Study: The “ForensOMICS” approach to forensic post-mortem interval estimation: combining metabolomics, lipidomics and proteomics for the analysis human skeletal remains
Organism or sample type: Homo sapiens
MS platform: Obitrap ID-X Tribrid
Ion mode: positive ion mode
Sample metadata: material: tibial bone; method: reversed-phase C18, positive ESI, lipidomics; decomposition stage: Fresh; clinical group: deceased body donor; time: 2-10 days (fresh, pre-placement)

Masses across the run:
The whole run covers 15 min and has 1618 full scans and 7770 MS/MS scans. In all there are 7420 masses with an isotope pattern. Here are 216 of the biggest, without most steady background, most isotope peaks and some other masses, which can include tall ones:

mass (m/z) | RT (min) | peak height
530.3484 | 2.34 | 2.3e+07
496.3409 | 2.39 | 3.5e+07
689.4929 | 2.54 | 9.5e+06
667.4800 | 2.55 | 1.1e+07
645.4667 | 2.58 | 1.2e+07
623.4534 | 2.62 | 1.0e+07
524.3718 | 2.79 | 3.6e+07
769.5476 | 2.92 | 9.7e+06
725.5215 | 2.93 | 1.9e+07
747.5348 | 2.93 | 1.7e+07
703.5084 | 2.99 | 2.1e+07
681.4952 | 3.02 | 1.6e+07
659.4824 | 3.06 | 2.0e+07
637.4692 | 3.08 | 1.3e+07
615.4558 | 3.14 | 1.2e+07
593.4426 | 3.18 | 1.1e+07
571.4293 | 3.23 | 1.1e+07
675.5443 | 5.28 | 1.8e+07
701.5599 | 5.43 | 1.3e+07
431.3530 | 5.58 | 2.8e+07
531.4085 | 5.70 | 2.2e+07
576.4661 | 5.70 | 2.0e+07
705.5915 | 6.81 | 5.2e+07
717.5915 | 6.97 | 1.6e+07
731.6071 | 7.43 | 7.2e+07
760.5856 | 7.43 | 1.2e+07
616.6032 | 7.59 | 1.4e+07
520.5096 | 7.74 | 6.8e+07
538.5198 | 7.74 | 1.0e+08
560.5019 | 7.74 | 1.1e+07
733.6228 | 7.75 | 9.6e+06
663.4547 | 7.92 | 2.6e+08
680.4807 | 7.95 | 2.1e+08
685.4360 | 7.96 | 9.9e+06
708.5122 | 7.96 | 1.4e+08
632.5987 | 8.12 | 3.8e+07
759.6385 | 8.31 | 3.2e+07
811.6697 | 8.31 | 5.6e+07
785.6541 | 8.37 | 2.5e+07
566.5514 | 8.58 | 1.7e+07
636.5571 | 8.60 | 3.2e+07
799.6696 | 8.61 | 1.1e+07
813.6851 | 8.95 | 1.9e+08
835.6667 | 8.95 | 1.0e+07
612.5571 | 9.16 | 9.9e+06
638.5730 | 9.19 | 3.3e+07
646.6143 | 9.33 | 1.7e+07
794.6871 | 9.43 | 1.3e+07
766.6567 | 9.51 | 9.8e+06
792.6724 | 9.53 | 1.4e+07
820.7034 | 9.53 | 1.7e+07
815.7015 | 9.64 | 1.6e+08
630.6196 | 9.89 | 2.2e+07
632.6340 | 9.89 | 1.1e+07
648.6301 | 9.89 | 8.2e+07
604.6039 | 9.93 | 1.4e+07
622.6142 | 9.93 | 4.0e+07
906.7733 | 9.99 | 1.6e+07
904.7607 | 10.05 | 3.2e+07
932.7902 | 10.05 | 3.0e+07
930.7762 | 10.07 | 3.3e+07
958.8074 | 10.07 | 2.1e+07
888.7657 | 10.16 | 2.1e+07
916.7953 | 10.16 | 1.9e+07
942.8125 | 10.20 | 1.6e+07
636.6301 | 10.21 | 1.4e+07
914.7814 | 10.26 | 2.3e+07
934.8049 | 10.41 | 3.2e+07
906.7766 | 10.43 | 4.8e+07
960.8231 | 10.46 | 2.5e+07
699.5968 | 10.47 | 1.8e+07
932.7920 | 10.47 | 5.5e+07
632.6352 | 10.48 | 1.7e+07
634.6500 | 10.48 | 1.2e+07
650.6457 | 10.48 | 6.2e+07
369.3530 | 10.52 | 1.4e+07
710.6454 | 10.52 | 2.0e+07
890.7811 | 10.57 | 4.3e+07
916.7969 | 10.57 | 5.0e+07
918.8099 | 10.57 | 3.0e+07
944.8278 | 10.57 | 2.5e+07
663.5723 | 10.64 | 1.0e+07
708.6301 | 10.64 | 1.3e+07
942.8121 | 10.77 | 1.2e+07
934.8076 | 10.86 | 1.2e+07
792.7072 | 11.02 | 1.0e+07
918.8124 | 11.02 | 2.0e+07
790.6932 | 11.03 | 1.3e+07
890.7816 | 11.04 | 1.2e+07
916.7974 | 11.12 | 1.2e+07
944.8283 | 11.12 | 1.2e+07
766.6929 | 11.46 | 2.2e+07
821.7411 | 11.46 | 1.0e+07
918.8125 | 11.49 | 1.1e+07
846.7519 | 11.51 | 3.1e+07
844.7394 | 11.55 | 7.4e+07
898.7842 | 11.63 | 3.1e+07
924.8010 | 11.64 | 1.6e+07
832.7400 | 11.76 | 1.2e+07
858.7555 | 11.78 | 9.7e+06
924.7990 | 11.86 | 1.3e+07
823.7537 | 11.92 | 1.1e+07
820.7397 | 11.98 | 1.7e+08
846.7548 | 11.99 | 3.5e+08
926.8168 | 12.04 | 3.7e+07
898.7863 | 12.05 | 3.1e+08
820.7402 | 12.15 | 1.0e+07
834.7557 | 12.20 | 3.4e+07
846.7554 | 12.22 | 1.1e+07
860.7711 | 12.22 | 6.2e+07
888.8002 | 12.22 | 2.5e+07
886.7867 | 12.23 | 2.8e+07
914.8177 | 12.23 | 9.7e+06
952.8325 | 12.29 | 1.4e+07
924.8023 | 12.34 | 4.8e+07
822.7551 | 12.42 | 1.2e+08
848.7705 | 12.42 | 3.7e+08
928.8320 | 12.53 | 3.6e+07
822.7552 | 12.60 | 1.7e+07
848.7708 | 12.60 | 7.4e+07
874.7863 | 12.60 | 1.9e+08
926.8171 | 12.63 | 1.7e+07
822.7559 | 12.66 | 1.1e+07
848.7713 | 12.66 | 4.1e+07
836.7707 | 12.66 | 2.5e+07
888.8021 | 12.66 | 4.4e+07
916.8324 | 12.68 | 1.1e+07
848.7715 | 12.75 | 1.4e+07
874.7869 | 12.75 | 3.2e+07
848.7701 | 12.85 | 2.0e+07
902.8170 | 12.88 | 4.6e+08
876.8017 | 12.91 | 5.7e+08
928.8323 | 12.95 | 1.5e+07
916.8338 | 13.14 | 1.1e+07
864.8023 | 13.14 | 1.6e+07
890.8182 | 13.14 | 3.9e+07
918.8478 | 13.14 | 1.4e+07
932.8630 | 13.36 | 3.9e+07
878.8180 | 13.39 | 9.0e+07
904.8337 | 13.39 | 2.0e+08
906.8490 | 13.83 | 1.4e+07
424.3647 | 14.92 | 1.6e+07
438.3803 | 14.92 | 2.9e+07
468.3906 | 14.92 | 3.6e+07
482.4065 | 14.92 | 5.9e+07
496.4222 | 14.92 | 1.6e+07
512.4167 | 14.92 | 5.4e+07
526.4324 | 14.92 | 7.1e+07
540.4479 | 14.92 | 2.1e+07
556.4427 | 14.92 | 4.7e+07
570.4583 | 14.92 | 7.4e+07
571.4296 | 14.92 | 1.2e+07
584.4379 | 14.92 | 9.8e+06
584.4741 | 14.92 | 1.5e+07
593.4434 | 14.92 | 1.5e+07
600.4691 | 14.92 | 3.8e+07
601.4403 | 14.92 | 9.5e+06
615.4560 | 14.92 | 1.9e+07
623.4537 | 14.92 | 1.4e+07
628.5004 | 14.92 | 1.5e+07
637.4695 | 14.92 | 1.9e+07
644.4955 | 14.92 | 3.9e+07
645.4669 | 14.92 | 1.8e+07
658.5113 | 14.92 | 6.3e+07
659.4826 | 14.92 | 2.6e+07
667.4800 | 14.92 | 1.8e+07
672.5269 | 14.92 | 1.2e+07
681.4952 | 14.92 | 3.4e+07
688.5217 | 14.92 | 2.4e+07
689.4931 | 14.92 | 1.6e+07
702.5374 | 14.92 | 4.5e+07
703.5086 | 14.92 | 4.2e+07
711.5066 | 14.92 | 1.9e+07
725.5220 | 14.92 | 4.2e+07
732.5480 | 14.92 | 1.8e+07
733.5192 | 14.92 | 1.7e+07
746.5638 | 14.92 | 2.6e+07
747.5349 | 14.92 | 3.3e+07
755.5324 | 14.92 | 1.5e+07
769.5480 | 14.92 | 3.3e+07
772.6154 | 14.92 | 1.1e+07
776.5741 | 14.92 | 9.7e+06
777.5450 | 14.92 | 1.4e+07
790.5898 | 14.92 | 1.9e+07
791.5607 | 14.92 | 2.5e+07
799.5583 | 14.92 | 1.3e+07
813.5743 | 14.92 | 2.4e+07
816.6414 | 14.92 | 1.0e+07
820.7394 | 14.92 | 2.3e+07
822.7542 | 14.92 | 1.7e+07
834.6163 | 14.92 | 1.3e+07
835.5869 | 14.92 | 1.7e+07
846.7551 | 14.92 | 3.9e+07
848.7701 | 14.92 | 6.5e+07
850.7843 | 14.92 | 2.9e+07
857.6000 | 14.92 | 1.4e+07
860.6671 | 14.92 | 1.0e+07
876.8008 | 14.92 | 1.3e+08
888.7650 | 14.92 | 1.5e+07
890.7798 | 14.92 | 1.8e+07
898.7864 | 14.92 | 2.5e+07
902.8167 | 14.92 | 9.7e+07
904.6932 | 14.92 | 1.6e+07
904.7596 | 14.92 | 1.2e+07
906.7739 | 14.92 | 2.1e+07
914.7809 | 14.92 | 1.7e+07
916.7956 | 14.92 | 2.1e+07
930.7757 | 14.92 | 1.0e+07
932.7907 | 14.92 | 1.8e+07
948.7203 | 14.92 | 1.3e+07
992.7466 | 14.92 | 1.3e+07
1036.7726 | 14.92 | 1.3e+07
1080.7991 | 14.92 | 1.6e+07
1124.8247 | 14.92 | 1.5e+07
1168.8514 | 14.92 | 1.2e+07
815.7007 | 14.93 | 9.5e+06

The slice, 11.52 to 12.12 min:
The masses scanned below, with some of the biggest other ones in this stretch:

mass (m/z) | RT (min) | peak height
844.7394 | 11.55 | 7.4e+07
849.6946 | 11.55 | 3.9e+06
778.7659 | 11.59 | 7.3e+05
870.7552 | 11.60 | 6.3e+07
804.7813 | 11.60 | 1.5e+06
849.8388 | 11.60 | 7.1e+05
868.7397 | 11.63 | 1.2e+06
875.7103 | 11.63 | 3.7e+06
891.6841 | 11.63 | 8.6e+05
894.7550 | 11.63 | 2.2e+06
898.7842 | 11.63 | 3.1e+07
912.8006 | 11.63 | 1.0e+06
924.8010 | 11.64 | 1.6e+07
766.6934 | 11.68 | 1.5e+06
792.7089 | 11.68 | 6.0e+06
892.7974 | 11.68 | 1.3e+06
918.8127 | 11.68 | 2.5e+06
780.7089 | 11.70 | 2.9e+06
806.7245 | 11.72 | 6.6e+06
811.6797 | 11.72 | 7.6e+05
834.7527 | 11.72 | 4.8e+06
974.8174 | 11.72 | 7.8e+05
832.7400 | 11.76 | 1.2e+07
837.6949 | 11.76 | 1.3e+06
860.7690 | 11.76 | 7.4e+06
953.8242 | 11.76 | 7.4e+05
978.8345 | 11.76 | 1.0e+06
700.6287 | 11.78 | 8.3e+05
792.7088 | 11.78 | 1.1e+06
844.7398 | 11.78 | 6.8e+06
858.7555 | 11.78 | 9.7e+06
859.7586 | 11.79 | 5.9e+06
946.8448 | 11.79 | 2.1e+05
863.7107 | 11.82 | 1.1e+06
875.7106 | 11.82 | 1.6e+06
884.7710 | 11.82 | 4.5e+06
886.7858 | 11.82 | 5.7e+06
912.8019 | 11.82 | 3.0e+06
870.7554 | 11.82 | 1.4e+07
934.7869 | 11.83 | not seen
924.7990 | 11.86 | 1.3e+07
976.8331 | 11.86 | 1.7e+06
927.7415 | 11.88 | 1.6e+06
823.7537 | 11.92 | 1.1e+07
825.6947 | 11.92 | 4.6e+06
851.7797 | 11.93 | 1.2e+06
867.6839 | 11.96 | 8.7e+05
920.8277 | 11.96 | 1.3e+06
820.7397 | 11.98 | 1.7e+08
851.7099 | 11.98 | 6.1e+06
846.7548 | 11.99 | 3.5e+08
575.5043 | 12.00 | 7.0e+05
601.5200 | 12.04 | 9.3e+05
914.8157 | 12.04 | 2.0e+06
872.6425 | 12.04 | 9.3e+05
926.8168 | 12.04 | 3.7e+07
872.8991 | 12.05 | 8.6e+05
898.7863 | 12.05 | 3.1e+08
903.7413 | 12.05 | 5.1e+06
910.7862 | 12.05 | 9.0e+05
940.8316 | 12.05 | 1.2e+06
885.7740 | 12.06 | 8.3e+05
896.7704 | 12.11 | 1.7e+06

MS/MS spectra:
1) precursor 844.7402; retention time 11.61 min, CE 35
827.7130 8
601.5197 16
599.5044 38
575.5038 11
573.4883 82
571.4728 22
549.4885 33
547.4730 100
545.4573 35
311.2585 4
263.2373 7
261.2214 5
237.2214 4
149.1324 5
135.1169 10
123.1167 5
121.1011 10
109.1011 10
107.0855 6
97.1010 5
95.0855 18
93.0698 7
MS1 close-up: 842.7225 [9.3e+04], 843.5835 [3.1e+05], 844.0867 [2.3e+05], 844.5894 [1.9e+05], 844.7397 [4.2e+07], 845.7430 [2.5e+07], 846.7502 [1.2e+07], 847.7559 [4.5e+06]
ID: Lipid: TG 50:4 (C53H94O6, [M+NH4]+).
Fragment ions:
  827.7130 C53H95O6+
  601.5197 C39H69O4+
  599.5044 C39H67O4+
  575.5038 C37H67O4+
  573.4883 C37H65O4+
  571.4728 C37H63O4+
  549.4885 C35H65O4+
  547.4730 C35H63O4+
  545.4573 C35H61O4+
  263.2373 C18H31O+
  261.2214 C18H29O+
  237.2214 C16H29O+
  149.1324 C11H17+
  135.1169 C10H15+
  123.1167 C9H15+
  121.1011 C9H13+
  109.1011 C8H13+
  107.0855 C8H11+
  97.1010 C7H13+
  95.0855 C7H11+
  93.0698 C7H9+

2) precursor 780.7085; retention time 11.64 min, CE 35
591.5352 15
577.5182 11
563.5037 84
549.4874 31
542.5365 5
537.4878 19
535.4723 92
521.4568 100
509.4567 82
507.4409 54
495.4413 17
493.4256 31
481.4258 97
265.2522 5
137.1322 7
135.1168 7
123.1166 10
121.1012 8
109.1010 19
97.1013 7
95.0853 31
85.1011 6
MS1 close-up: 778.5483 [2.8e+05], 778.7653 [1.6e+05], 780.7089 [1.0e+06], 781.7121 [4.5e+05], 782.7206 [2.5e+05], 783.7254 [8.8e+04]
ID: triacylglycerol; TG 45:1; C48H90O6; [M+NH4]+. Only the total of carbons and double bonds is known.
Fragment ions:
  591.5352 C38H71O4+
  577.5182 C37H69O4+
  563.5037 C36H67O4+
  549.4874 C35H65O4+
  537.4878 C34H65O4+
  535.4723 C34H63O4+
  521.4568 C33H61O4+
  509.4567 C32H61O4+
  507.4409 C32H59O4+
  495.4413 C31H59O4+
  493.4256 C31H57O4+
  481.4258 C30H57O4+
  265.2522 C18H33O+
  137.1322 C10H17+
  135.1168 C10H15+
  123.1166 C9H15+
  121.1012 C9H13+
  109.1010 C8H13+
  97.1013 C7H13+
  95.0853 C7H11+
  85.1011 C6H13+

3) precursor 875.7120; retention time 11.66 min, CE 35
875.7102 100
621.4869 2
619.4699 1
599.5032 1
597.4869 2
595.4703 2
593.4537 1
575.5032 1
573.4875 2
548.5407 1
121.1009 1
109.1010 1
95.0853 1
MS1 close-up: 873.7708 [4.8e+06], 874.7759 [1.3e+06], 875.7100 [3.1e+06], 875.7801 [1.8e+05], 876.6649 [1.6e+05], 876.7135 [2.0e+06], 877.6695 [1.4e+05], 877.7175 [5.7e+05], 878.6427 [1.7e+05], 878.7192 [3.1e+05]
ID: Ion formula probably C55H96NaO6+.
Fragment ions:
  875.7102 precursor
  619.4699 C39H64NaO4+
  593.4537 C37H62NaO4+
  575.5032 C37H67O4+
  573.4875 C37H65O4+
  121.1009 C9H13+
  109.1010 C8H13+
  95.0853 C7H11+

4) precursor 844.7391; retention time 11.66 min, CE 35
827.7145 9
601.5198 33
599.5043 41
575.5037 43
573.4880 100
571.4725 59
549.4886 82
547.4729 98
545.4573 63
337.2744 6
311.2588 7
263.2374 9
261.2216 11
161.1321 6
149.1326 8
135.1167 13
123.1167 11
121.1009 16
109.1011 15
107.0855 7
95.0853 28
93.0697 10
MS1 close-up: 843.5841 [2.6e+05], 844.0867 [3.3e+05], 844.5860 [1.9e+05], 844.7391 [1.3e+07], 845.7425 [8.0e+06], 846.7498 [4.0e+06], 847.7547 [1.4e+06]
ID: [M+NH4]+ of TG 50:4, C53H94O6 (rule-based lipid annotation).
Fragment ions:
  827.7145 C53H95O6+
  601.5198 C39H69O4+
  599.5043 C39H67O4+
  575.5037 C37H67O4+
  573.4880 C37H65O4+
  571.4725 C37H63O4+
  549.4886 C35H65O4+
  547.4729 C35H63O4+
  545.4573 C35H61O4+
  337.2744 C21H37O3+
  311.2588 C19H35O3+
  263.2374 C18H31O+
  261.2216 C18H29O+
  161.1321 C12H17+
  149.1326 C11H17+
  135.1167 C10H15+
  123.1167 C9H15+
  121.1009 C9H13+
  109.1011 C8H13+
  107.0855 C8H11+
  95.0853 C7H11+
  93.0697 C7H9+

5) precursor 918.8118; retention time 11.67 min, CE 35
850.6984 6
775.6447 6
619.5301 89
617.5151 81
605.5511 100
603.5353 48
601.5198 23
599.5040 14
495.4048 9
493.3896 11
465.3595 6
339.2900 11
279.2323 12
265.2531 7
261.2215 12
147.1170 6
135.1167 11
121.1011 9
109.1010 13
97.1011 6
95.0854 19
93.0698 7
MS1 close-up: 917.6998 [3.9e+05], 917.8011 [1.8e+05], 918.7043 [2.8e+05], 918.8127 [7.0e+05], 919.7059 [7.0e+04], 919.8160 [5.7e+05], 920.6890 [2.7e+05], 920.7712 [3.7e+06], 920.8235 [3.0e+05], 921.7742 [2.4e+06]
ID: C57H108NO7+; most likely C57H104O7 as [M+NH4]+. No structure assigned. Class: Glycerolipids.
Fragment ions:
  775.6447 C48H87O7+
  619.5301 C39H71O5+
  617.5151 C39H69O5+
  605.5511 C39H73O4+
  603.5353 C39H71O4+
  601.5198 C39H69O4+
  495.4048 C30H55O5+
  493.3896 C30H53O5+
  339.2900 C21H39O3+
  279.2323 C18H31O2+
  265.2531 C18H33O+
  261.2215 C18H29O+
  147.1170 C11H15+
  135.1167 C10H15+
  121.1011 C9H13+
  109.1010 C8H13+
  97.1011 C7H13+
  95.0854 C7H11+
  93.0698 C7H9+

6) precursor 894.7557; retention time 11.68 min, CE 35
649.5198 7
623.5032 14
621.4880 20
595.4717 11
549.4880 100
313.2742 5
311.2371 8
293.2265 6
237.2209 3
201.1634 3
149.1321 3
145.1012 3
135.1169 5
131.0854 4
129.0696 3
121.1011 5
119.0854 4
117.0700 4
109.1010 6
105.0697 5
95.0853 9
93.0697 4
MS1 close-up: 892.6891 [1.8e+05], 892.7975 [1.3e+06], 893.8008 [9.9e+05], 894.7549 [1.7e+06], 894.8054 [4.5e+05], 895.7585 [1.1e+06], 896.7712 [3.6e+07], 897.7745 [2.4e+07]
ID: C57H100NO6+; most likely C57H96O6 as [M+NH4]+. No structure assigned. Class: Glycerolipids.
Fragment ions:
  649.5198 C43H69O4+
  623.5032 C41H67O4+
  621.4880 C41H65O4+
  595.4717 C39H63O4+
  549.4880 C35H65O4+
  313.2742 C19H37O3+
  311.2371 C22H31O+
  293.2265 C22H29+
  135.1169 C10H15+
  121.1011 C9H13+
  109.1010 C8H13+
  105.0697 C8H9+
  95.0853 C7H11+
  93.0697 C7H9+

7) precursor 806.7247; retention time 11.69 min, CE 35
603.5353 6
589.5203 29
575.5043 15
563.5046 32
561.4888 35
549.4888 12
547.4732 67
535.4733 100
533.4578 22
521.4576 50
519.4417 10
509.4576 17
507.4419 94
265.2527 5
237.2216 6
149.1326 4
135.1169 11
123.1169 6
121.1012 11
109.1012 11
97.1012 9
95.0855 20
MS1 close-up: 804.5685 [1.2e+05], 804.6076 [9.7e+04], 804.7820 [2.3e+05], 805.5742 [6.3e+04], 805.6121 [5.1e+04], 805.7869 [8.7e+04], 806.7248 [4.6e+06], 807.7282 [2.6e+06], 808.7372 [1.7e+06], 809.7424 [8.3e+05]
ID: Level 3: TG 47:2 | C50H92O6 | [M+NH4]+. Only the total of carbons and double bonds is known.
Fragment ions:
  603.5353 C39H71O4+
  589.5203 C38H69O4+
  575.5043 C37H67O4+
  563.5046 C36H67O4+
  561.4888 C36H65O4+
  549.4888 C35H65O4+
  547.4732 C35H63O4+
  535.4733 C34H63O4+
  533.4578 C34H61O4+
  521.4576 C33H61O4+
  519.4417 C33H59O4+
  509.4576 C32H61O4+
  507.4419 C32H59O4+
  265.2527 C18H33O+
  237.2216 C16H29O+
  149.1326 C11H17+
  135.1169 C10H15+
  123.1169 C9H15+
  121.1012 C9H13+
  109.1012 C8H13+
  97.1012 C7H13+
  95.0855 C7H11+

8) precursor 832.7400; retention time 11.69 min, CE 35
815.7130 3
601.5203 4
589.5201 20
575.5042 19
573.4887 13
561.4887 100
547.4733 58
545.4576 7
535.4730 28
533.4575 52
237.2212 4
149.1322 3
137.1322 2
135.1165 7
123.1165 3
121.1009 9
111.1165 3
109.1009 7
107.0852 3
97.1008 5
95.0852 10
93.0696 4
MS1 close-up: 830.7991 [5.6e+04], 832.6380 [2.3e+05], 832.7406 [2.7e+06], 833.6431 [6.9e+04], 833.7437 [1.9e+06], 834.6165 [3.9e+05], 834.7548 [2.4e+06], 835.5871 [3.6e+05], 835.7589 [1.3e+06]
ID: Lipid: TG 49:3 (C52H94O6, [M+NH4]+). Only the total of carbons and double bonds is known.
Fragment ions:
  601.5203 C39H69O4+
  589.5201 C38H69O4+
  575.5042 C37H67O4+
  573.4887 C37H65O4+
  561.4887 C36H65O4+
  547.4733 C35H63O4+
  545.4576 C35H61O4+
  535.4730 C34H63O4+
  533.4575 C34H61O4+
  135.1165 C10H15+
  121.1009 C9H13+
  109.1009 C8H13+
  97.1008 C7H13+
  95.0852 C7H11+

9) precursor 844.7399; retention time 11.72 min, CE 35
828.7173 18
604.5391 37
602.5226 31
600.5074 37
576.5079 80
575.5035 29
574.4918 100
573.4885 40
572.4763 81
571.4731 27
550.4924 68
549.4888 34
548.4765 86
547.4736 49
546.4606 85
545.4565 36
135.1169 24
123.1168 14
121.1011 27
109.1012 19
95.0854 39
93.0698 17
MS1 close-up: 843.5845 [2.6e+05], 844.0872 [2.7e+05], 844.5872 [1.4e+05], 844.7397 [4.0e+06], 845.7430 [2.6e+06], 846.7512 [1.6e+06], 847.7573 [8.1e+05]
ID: Level 3: TG 50:4 | C53H94O6 | [M+NH4]+.
Fragment ions:
  828.7173 C53H96O6+•
  575.5035 C37H67O4+
  573.4885 C37H65O4+
  571.4731 C37H63O4+
  549.4888 C35H65O4+
  547.4736 C35H63O4+
  545.4565 C35H61O4+
  135.1169 C10H15+
  123.1168 C9H15+
  121.1011 C9H13+
  109.1012 C8H13+
  95.0854 C7H11+
  93.0698 C7H9+

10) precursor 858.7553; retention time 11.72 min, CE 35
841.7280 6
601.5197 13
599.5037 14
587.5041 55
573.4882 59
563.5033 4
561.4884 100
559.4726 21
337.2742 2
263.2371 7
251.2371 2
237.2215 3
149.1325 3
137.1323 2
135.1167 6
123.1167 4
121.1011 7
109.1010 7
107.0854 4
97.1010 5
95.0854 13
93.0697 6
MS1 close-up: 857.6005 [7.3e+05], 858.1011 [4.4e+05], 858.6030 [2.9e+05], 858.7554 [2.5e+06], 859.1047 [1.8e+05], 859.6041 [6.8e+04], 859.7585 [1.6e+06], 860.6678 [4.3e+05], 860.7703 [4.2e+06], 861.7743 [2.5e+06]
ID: [M+NH4]+ of TG 51:4, C54H96O6 (rule-based lipid annotation).
Fragment ions:
  841.7280 C54H97O6+
  601.5197 C39H69O4+
  599.5037 C39H67O4+
  587.5041 C38H67O4+
  573.4882 C37H65O4+
  563.5033 C36H67O4+
  561.4884 C36H65O4+
  559.4726 C36H63O4+
  263.2371 C18H31O+
  135.1167 C10H15+
  123.1167 C9H15+
  121.1011 C9H13+
  109.1010 C8H13+
  107.0854 C8H11+
  97.1010 C7H13+
  95.0854 C7H11+
  93.0697 C7H9+

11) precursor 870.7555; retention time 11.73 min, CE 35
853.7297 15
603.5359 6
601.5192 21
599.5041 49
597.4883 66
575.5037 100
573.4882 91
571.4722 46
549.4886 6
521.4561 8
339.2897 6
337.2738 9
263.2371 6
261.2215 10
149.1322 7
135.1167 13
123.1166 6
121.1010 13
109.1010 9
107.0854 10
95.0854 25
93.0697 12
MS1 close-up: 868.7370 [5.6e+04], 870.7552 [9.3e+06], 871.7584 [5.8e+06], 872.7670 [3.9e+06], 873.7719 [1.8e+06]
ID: Elutes with scan 3, and the two masses fit one molecule, C55H96O6, as [M+Na]+ there and [M+NH4]+ here. triacylglycerol; TG 52:5; C55H96O6; [M+NH4]+.
Fragment ions:
  853.7297 C55H97O6+
  603.5359 C39H71O4+
  601.5192 C39H69O4+
  599.5041 C39H67O4+
  597.4883 C39H65O4+
  575.5037 C37H67O4+
  573.4882 C37H65O4+
  571.4722 C37H63O4+
  549.4886 C35H65O4+
  521.4561 C33H61O4+
  339.2897 C21H39O3+
  337.2738 C21H37O3+
  263.2371 C18H31O+
  261.2215 C18H29O+
  149.1322 C11H17+
  135.1167 C10H15+
  123.1166 C9H15+
  121.1010 C9H13+
  109.1010 C8H13+
  107.0854 C8H11+
  95.0854 C7H11+
  93.0697 C7H9+

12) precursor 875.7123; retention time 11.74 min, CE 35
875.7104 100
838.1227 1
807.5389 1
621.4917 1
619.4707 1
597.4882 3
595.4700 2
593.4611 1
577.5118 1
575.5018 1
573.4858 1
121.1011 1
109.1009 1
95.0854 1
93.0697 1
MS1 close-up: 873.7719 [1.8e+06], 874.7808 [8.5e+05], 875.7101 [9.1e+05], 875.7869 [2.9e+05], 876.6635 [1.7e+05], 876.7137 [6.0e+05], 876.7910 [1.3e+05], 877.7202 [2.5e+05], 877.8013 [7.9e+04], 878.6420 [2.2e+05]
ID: Elutes with scan 11, and together they fit one molecule, C55H96O6, as [M+NH4]+ there and [M+Na]+ here. So this ion is probably C55H96NaO6+.
Fragment ions:
  875.7104 precursor
  619.4707 C39H64NaO4+
  597.4882 C39H65O4+
  121.1011 C9H13+
  109.1009 C8H13+
  95.0854 C7H11+
  93.0697 C7H9+

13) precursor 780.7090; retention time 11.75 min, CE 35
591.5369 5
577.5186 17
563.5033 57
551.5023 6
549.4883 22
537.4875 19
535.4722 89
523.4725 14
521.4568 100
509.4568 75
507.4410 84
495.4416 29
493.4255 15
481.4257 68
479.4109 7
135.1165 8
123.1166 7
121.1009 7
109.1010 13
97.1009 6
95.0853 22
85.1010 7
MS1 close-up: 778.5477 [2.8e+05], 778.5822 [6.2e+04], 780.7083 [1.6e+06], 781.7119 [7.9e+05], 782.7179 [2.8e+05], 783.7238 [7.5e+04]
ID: Lipid: TG 45:1 (C48H90O6, [M+NH4]+).
Fragment ions:
  591.5369 C38H71O4+
  577.5186 C37H69O4+
  563.5033 C36H67O4+
  551.5023 C35H67O4+
  549.4883 C35H65O4+
  537.4875 C34H65O4+
  535.4722 C34H63O4+
  523.4725 C33H63O4+
  521.4568 C33H61O4+
  509.4568 C32H61O4+
  507.4410 C32H59O4+
  495.4416 C31H59O4+
  493.4255 C31H57O4+
  481.4257 C30H57O4+
  479.4109 C30H55O4+
  135.1165 C10H15+
  123.1166 C9H15+
  121.1009 C9H13+
  109.1010 C8H13+
  97.1009 C7H13+
  95.0853 C7H11+
  85.1010 C6H13+

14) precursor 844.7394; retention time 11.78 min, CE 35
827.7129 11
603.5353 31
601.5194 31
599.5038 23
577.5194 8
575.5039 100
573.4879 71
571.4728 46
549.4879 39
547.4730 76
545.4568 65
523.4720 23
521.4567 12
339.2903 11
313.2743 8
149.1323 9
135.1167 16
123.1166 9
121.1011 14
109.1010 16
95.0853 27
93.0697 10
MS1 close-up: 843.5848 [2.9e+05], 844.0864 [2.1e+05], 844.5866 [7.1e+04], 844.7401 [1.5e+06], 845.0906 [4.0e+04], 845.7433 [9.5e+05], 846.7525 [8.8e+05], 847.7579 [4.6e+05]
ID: triacylglycerol; TG 50:4; C53H94O6; [M+NH4]+. Sum composition; the individual chains are not resolved.
Fragment ions:
  827.7129 C53H95O6+
  603.5353 C39H71O4+
  601.5194 C39H69O4+
  599.5038 C39H67O4+
  577.5194 C37H69O4+
  575.5039 C37H67O4+
  573.4879 C37H65O4+
  571.4728 C37H63O4+
  549.4879 C35H65O4+
  547.4730 C35H63O4+
  545.4568 C35H61O4+
  523.4720 C33H63O4+
  521.4567 C33H61O4+
  339.2903 C21H39O3+
  313.2743 C19H37O3+
  149.1323 C11H17+
  135.1167 C10H15+
  123.1166 C9H15+
  121.1011 C9H13+
  109.1010 C8H13+
  95.0853 C7H11+
  93.0697 C7H9+

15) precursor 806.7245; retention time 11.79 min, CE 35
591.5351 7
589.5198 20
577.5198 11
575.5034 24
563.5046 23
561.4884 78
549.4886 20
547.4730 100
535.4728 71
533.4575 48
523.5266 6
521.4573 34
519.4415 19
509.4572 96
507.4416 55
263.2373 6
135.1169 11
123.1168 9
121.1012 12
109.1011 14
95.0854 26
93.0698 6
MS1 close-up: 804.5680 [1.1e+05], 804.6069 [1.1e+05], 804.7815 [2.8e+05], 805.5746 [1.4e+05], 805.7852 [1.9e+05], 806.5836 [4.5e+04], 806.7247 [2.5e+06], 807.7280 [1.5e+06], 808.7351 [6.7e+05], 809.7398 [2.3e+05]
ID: Level 3: TG 47:2 | C50H92O6 | [M+NH4]+.
Fragment ions:
  591.5351 C38H71O4+
  589.5198 C38H69O4+
  577.5198 C37H69O4+
  575.5034 C37H67O4+
  563.5046 C36H67O4+
  561.4884 C36H65O4+
  549.4886 C35H65O4+
  547.4730 C35H63O4+
  535.4728 C34H63O4+
  533.4575 C34H61O4+
  521.4573 C33H61O4+
  519.4415 C33H59O4+
  509.4572 C32H61O4+
  507.4416 C32H59O4+
  263.2373 C18H31O+
  135.1169 C10H15+
  123.1168 C9H15+
  121.1012 C9H13+
  109.1011 C8H13+
  95.0854 C7H11+
  93.0698 C7H9+

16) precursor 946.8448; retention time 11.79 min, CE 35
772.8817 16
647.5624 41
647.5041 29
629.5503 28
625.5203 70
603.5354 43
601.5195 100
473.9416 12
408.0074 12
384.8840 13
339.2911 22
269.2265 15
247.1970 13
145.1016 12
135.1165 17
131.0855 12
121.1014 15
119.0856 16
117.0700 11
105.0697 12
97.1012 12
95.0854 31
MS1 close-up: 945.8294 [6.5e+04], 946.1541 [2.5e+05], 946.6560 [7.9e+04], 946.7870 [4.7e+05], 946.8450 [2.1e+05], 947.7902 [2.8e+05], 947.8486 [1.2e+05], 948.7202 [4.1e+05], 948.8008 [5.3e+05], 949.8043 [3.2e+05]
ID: The ion is C59H112NO7+. Class: Glycerolipids.
Fragment ions:
  647.5624 C41H75O5+
  629.5503 C41H73O4+
  603.5354 C39H71O4+
  601.5195 C39H69O4+
  339.2911 C24H37N+•
  269.2265 C20H29+
  145.1016 C11H13+
  135.1165 C10H15+
  131.0855 C10H11+
  121.1014 C9H13+
  119.0856 C9H11+
  117.0700 C9H9+
  105.0697 C8H9+
  97.1012 C7H13+
  95.0854 C7H11+

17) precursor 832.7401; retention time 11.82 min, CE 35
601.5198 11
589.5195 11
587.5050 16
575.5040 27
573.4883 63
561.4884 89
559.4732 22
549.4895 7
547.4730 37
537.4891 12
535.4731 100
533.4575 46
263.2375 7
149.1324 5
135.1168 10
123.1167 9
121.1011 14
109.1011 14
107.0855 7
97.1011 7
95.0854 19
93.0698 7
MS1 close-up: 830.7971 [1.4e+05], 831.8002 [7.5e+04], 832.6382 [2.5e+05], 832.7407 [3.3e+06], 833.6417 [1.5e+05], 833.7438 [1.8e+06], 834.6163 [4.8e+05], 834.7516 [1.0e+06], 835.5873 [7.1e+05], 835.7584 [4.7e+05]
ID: Lipid: TG 49:3 (C52H94O6, [M+NH4]+).
Fragment ions:
  601.5198 C39H69O4+
  589.5195 C38H69O4+
  587.5050 C38H67O4+
  575.5040 C37H67O4+
  573.4883 C37H65O4+
  561.4884 C36H65O4+
  559.4732 C36H63O4+
  549.4895 C35H65O4+
  547.4730 C35H63O4+
  537.4891 C34H65O4+
  535.4731 C34H63O4+
  533.4575 C34H61O4+
  263.2375 C18H31O+
  149.1324 C11H17+
  135.1168 C10H15+
  123.1167 C9H15+
  121.1011 C9H13+
  109.1011 C8H13+
  107.0855 C8H11+
  97.1011 C7H13+
  95.0854 C7H11+
  93.0698 C7H9+

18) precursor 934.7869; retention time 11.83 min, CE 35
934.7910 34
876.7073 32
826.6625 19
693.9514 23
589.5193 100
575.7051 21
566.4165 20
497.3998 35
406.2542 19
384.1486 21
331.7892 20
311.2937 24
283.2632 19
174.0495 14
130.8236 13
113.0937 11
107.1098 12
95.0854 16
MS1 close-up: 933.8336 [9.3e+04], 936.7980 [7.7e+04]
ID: The ion is C60H104NO6+. Class: Glycerolipids.
Fragment ions:
  934.7910 precursor
  876.7073 C56H94NO6+
  589.5193 C38H69O4+
  497.3998 C33H53O3+
  406.2542 C30H32N+
  311.2937 C20H39O2+
  283.2632 C18H35O2+
  95.0854 C7H11+

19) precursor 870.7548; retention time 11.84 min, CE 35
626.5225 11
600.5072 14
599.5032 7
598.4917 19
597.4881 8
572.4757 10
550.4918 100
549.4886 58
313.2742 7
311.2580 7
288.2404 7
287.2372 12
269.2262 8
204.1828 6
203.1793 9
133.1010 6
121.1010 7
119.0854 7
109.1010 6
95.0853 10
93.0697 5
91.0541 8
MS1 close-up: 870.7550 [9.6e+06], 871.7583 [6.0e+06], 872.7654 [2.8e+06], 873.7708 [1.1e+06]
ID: Lipid: TG 52:5 (C55H96O6, [M+NH4]+).
Fragment ions:
  599.5032 C39H67O4+
  597.4881 C39H65O4+
  549.4886 C35H65O4+
  313.2742 C19H37O3+
  311.2580 C19H35O3+
  287.2372 C20H31O+
  269.2262 C20H29+
  203.1793 C15H23+
  121.1010 C9H13+
  119.0854 C9H11+
  109.1010 C8H13+
  95.0853 C7H11+
  93.0697 C7H9+
  91.0541 C7H7+

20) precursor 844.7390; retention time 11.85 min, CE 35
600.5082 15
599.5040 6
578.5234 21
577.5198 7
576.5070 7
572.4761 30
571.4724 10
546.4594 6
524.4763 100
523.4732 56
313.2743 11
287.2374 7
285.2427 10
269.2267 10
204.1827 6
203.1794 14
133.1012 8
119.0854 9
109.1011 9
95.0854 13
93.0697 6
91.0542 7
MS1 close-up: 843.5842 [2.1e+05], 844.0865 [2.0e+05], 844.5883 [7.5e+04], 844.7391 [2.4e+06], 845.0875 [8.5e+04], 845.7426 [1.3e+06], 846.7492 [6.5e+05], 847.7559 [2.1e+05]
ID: [M+NH4]+ of TG 50:4, C53H94O6 (rule-based lipid annotation). Only the total of carbons and double bonds is known.
Fragment ions:
  599.5040 C39H67O4+
  577.5198 C37H69O4+
  571.4724 C37H63O4+
  523.4732 C33H63O4+
  313.2743 C19H37O3+
  287.2374 C20H31O+
  285.2427 C17H33O3+
  269.2267 C20H29+
  203.1794 C15H23+
  119.0854 C9H11+
  109.1011 C8H13+
  95.0854 C7H11+
  93.0697 C7H9+
  91.0542 C7H7+

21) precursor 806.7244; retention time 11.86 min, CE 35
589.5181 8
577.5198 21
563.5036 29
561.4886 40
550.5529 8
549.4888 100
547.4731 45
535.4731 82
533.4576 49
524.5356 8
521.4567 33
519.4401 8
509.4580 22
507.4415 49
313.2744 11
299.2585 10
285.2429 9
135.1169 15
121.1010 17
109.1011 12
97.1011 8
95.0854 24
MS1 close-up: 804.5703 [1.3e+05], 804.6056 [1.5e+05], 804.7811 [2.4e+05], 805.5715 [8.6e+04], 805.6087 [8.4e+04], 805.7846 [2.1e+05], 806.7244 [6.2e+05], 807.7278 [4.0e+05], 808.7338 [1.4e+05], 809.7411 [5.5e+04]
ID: Level 3: TG 47:2 | C50H92O6 | [M+NH4]+.
Fragment ions:
  589.5181 C38H69O4+
  577.5198 C37H69O4+
  563.5036 C36H67O4+
  561.4886 C36H65O4+
  549.4888 C35H65O4+
  547.4731 C35H63O4+
  535.4731 C34H63O4+
  533.4576 C34H61O4+
  521.4567 C33H61O4+
  519.4401 C33H59O4+
  509.4580 C32H61O4+
  507.4415 C32H59O4+
  313.2744 C19H37O3+
  299.2585 C18H35O3+
  285.2429 C17H33O3+
  135.1169 C10H15+
  121.1010 C9H13+
  109.1011 C8H13+
  97.1011 C7H13+
  95.0854 C7H11+

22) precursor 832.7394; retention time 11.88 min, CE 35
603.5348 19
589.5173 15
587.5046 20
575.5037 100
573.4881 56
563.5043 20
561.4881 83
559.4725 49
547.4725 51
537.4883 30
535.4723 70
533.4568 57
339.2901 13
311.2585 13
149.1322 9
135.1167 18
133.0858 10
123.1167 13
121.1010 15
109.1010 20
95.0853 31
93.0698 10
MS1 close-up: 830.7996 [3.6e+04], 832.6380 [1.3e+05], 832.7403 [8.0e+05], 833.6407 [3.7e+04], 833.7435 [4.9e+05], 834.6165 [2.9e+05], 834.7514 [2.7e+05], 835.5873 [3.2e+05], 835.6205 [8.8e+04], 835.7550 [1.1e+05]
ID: Lipid: TG 49:3 (C52H94O6, [M+NH4]+). Only the total of carbons and double bonds is known.
Fragment ions:
  603.5348 C39H71O4+
  589.5173 C38H69O4+
  587.5046 C38H67O4+
  575.5037 C37H67O4+
  573.4881 C37H65O4+
  563.5043 C36H67O4+
  561.4881 C36H65O4+
  559.4725 C36H63O4+
  547.4725 C35H63O4+
  537.4883 C34H65O4+
  535.4723 C34H63O4+
  533.4568 C34H61O4+
  339.2901 C21H39O3+
  311.2585 C19H35O3+
  149.1322 C11H17+
  135.1167 C10H15+
  123.1167 C9H15+
  121.1010 C9H13+
  109.1010 C8H13+
  95.0853 C7H11+
  93.0698 C7H9+

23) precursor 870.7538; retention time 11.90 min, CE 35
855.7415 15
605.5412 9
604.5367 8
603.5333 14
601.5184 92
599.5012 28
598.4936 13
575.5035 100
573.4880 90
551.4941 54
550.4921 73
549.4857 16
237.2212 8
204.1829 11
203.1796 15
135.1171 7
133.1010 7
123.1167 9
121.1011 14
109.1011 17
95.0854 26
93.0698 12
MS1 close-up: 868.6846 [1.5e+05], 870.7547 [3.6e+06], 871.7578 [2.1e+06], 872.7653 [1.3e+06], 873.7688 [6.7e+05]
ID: Ion formula probably C55H100NO6+.
Fragment ions:
  603.5333 C39H71O4+
  601.5184 C39H69O4+
  599.5012 C39H67O4+
  598.4936 C39H66O4+•
  575.5035 C37H67O4+
  573.4880 C37H65O4+
  549.4857 C35H65O4+
  237.2212 C16H29O+
  203.1796 C15H23+
  135.1171 C10H15+
  123.1167 C9H15+
  121.1011 C9H13+
  109.1011 C8H13+
  95.0854 C7H11+
  93.0698 C7H9+

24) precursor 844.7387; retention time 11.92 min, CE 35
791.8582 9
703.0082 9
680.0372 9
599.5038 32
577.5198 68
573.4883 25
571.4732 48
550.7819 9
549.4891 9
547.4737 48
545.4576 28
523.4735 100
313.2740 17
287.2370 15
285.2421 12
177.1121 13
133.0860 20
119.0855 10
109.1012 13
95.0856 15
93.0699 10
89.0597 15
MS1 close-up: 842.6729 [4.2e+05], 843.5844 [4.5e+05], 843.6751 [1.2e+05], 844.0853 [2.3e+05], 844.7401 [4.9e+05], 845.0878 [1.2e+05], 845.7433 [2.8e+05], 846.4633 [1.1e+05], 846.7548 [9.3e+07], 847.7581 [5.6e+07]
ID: C53H98NO6+; most likely C53H94O6 as [M+NH4]+. No structure assigned. Class: Glycerolipids.
Fragment ions:
  599.5038 C39H67O4+
  577.5198 C37H69O4+
  573.4883 C37H65O4+
  571.4732 C37H63O4+
  549.4891 C35H65O4+
  547.4737 C35H63O4+
  545.4576 C35H61O4+
  523.4735 C33H63O4+
  313.2740 C19H37O3+
  287.2370 C20H31O+
  285.2421 C17H33O3+
  119.0855 C9H11+
  109.1012 C8H13+
  95.0856 C7H11+
  93.0699 C7H9+

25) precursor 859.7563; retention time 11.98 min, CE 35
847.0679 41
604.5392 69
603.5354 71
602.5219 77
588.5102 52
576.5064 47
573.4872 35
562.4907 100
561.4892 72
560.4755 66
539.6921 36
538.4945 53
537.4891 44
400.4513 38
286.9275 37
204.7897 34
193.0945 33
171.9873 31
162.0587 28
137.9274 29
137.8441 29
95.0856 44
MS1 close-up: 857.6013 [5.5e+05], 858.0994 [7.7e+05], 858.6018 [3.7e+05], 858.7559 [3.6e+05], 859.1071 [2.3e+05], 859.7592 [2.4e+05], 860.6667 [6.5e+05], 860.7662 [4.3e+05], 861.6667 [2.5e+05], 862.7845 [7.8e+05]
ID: Ion formula probably C54H100NO6+. The selected precursor is its M+1 isotope peak.

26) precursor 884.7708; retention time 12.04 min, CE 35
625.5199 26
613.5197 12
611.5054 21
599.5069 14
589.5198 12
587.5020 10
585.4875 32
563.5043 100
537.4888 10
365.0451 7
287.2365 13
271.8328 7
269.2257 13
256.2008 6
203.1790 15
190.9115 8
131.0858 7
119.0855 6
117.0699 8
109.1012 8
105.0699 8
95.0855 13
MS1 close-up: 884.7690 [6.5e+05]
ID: Lipid: TG 53:5 (C56H98O6, [M+NH4]+).
Fragment ions:
  625.5199 C41H69O4+
  613.5197 C40H69O4+
  611.5054 C40H67O4+
  589.5198 C38H69O4+
  587.5020 C38H67O4+
  585.4875 C38H65O4+
  563.5043 C36H67O4+
  537.4888 C34H65O4+
  287.2365 C20H31O+
  269.2257 C20H29+
  203.1790 C15H23+
  131.0858 C10H11+
  119.0855 C9H11+
  117.0699 C9H9+
  109.1012 C8H13+
  105.0699 C8H9+
  95.0855 C7H11+

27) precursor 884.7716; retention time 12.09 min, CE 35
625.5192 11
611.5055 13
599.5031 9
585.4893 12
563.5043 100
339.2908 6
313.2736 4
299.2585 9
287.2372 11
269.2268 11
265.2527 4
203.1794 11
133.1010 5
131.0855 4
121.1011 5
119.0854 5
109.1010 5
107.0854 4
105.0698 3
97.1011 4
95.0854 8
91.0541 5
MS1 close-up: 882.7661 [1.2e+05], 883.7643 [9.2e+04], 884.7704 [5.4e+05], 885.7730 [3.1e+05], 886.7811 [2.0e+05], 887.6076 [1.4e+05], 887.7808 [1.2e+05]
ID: triacylglycerol; TG 53:5; C56H98O6; [M+NH4]+. Only the total of carbons and double bonds is known.
Fragment ions:
  625.5192 C41H69O4+
  611.5055 C40H67O4+
  599.5031 C39H67O4+
  585.4893 C38H65O4+
  563.5043 C36H67O4+
  313.2736 C19H37O3+
  299.2585 C18H35O3+
  287.2372 C20H31O+
  269.2268 C20H29+
  265.2527 C18H33O+
  203.1794 C15H23+
  131.0855 C10H11+
  121.1011 C9H13+
  119.0854 C9H11+
  109.1010 C8H13+
  95.0854 C7H11+
  91.0541 C7H7+

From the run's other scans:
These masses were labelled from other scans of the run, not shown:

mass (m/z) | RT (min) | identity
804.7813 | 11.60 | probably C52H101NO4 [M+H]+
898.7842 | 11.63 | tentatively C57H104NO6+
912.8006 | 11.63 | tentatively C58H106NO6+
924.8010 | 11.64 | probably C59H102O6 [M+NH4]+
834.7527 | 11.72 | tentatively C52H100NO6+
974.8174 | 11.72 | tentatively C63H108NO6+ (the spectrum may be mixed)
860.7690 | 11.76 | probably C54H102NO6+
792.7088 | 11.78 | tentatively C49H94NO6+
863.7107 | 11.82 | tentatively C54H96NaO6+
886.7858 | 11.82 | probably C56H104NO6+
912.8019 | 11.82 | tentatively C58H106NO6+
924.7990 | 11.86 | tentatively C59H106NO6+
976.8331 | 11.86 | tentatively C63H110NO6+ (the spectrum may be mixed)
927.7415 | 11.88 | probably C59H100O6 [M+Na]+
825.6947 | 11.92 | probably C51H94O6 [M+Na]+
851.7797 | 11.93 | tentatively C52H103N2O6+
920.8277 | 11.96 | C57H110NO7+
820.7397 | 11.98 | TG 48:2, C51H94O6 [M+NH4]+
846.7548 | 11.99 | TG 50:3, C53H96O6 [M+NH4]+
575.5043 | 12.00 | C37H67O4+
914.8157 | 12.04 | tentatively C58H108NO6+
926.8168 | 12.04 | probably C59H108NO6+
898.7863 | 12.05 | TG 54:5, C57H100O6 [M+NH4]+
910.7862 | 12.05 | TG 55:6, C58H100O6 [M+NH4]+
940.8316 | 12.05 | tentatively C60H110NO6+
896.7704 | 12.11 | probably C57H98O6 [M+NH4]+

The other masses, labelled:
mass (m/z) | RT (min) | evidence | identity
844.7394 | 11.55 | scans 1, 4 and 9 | TG 50:4, C53H94O6 [M+NH4]+
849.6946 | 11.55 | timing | probably [M+Na]+ of the molecule that gives 844.7394 (TG 50:4)
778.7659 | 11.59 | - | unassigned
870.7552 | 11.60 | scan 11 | TG 52:5, C55H96O6 [M+NH4]+
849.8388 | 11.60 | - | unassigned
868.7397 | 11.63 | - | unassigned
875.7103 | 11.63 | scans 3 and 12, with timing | probably [M+Na]+ of the molecule that gives 870.7552 (TG 52:5)
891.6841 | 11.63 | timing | probably [M+K]+ of the molecule that gives 870.7552 (TG 52:5)
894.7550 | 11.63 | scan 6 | probably C57H96O6 [M+NH4]+
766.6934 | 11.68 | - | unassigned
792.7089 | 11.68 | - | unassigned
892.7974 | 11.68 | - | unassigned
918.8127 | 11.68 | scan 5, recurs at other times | probably C57H104O7 [M+NH4]+ (perhaps background, or a peak's tail)
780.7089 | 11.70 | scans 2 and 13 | TG 45:1, C48H90O6 [M+NH4]+
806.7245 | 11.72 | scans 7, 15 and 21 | TG 47:2, C50H92O6 [M+NH4]+
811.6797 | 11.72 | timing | probably [M+Na]+ of the molecule that gives 806.7245 (TG 47:2)
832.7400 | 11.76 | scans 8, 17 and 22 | TG 49:3, C52H94O6 [M+NH4]+
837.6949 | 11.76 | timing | probably [M+Na]+ of the molecule that gives 832.7400 (TG 49:3)
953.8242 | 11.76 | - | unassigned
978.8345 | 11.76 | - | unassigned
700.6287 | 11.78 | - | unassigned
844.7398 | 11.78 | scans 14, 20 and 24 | TG 50:4, C53H94O6 [M+NH4]+
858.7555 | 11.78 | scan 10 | TG 51:4, C54H96O6 [M+NH4]+
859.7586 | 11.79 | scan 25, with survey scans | probably an isotope peak of 858.7555
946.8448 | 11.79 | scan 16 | C59H112NO7+
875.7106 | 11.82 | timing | probably [M+Na]+ of the molecule that gives 870.7554 (TG 52:5)
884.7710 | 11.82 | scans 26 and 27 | TG 53:5, C56H98O6 [M+NH4]+
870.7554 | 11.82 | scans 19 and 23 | TG 52:5, C55H96O6 [M+NH4]+
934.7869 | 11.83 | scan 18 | C60H104NO6+ (not in the survey scan, so doubtful)
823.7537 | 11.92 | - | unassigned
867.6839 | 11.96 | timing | probably [M+K]+ of the molecule that gives 846.7548 (TG 50:3)
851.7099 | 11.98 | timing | probably [M+Na]+ of the molecule that gives 846.7548 (TG 50:3)
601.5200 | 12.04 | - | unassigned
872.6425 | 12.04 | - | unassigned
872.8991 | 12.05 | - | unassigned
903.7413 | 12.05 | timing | probably [M+Na]+ of the molecule that gives 898.7863 (TG 54:5)
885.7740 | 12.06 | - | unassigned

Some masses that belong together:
- At 11.55 min, 2 masses probably come from one molecule, TG 50:4 (C53H94O6): 844.7394 [M+NH4]+ and 849.6946 [M+Na]+.
- At 11.60 min, 3 masses probably come from one molecule, TG 52:5 (C55H96O6): 870.7552 [M+NH4]+, 875.7103 [M+Na]+ and 891.6841 [M+K]+.
- At 11.72 min, 2 masses probably come from one molecule, TG 47:2 (C50H92O6): 806.7245 [M+NH4]+ and 811.6797 [M+Na]+.
- At 11.76 min, 2 masses probably come from one molecule, TG 49:3 (C52H94O6): 832.7400 [M+NH4]+ and 837.6949 [M+Na]+.
- At 11.82 min, 2 masses probably come from one molecule, TG 52:5 (C55H96O6): 870.7554 [M+NH4]+ and 875.7106 [M+Na]+.
- At 11.99 min, 3 masses probably come from one molecule, TG 50:3 (C53H96O6): 846.7548 [M+NH4]+, 851.7099 [M+Na]+ and 867.6839 [M+K]+.
- At 12.05 min, 2 masses probably come from one molecule, TG 54:5 (C57H100O6): 898.7863 [M+NH4]+ and 903.7413 [M+Na]+.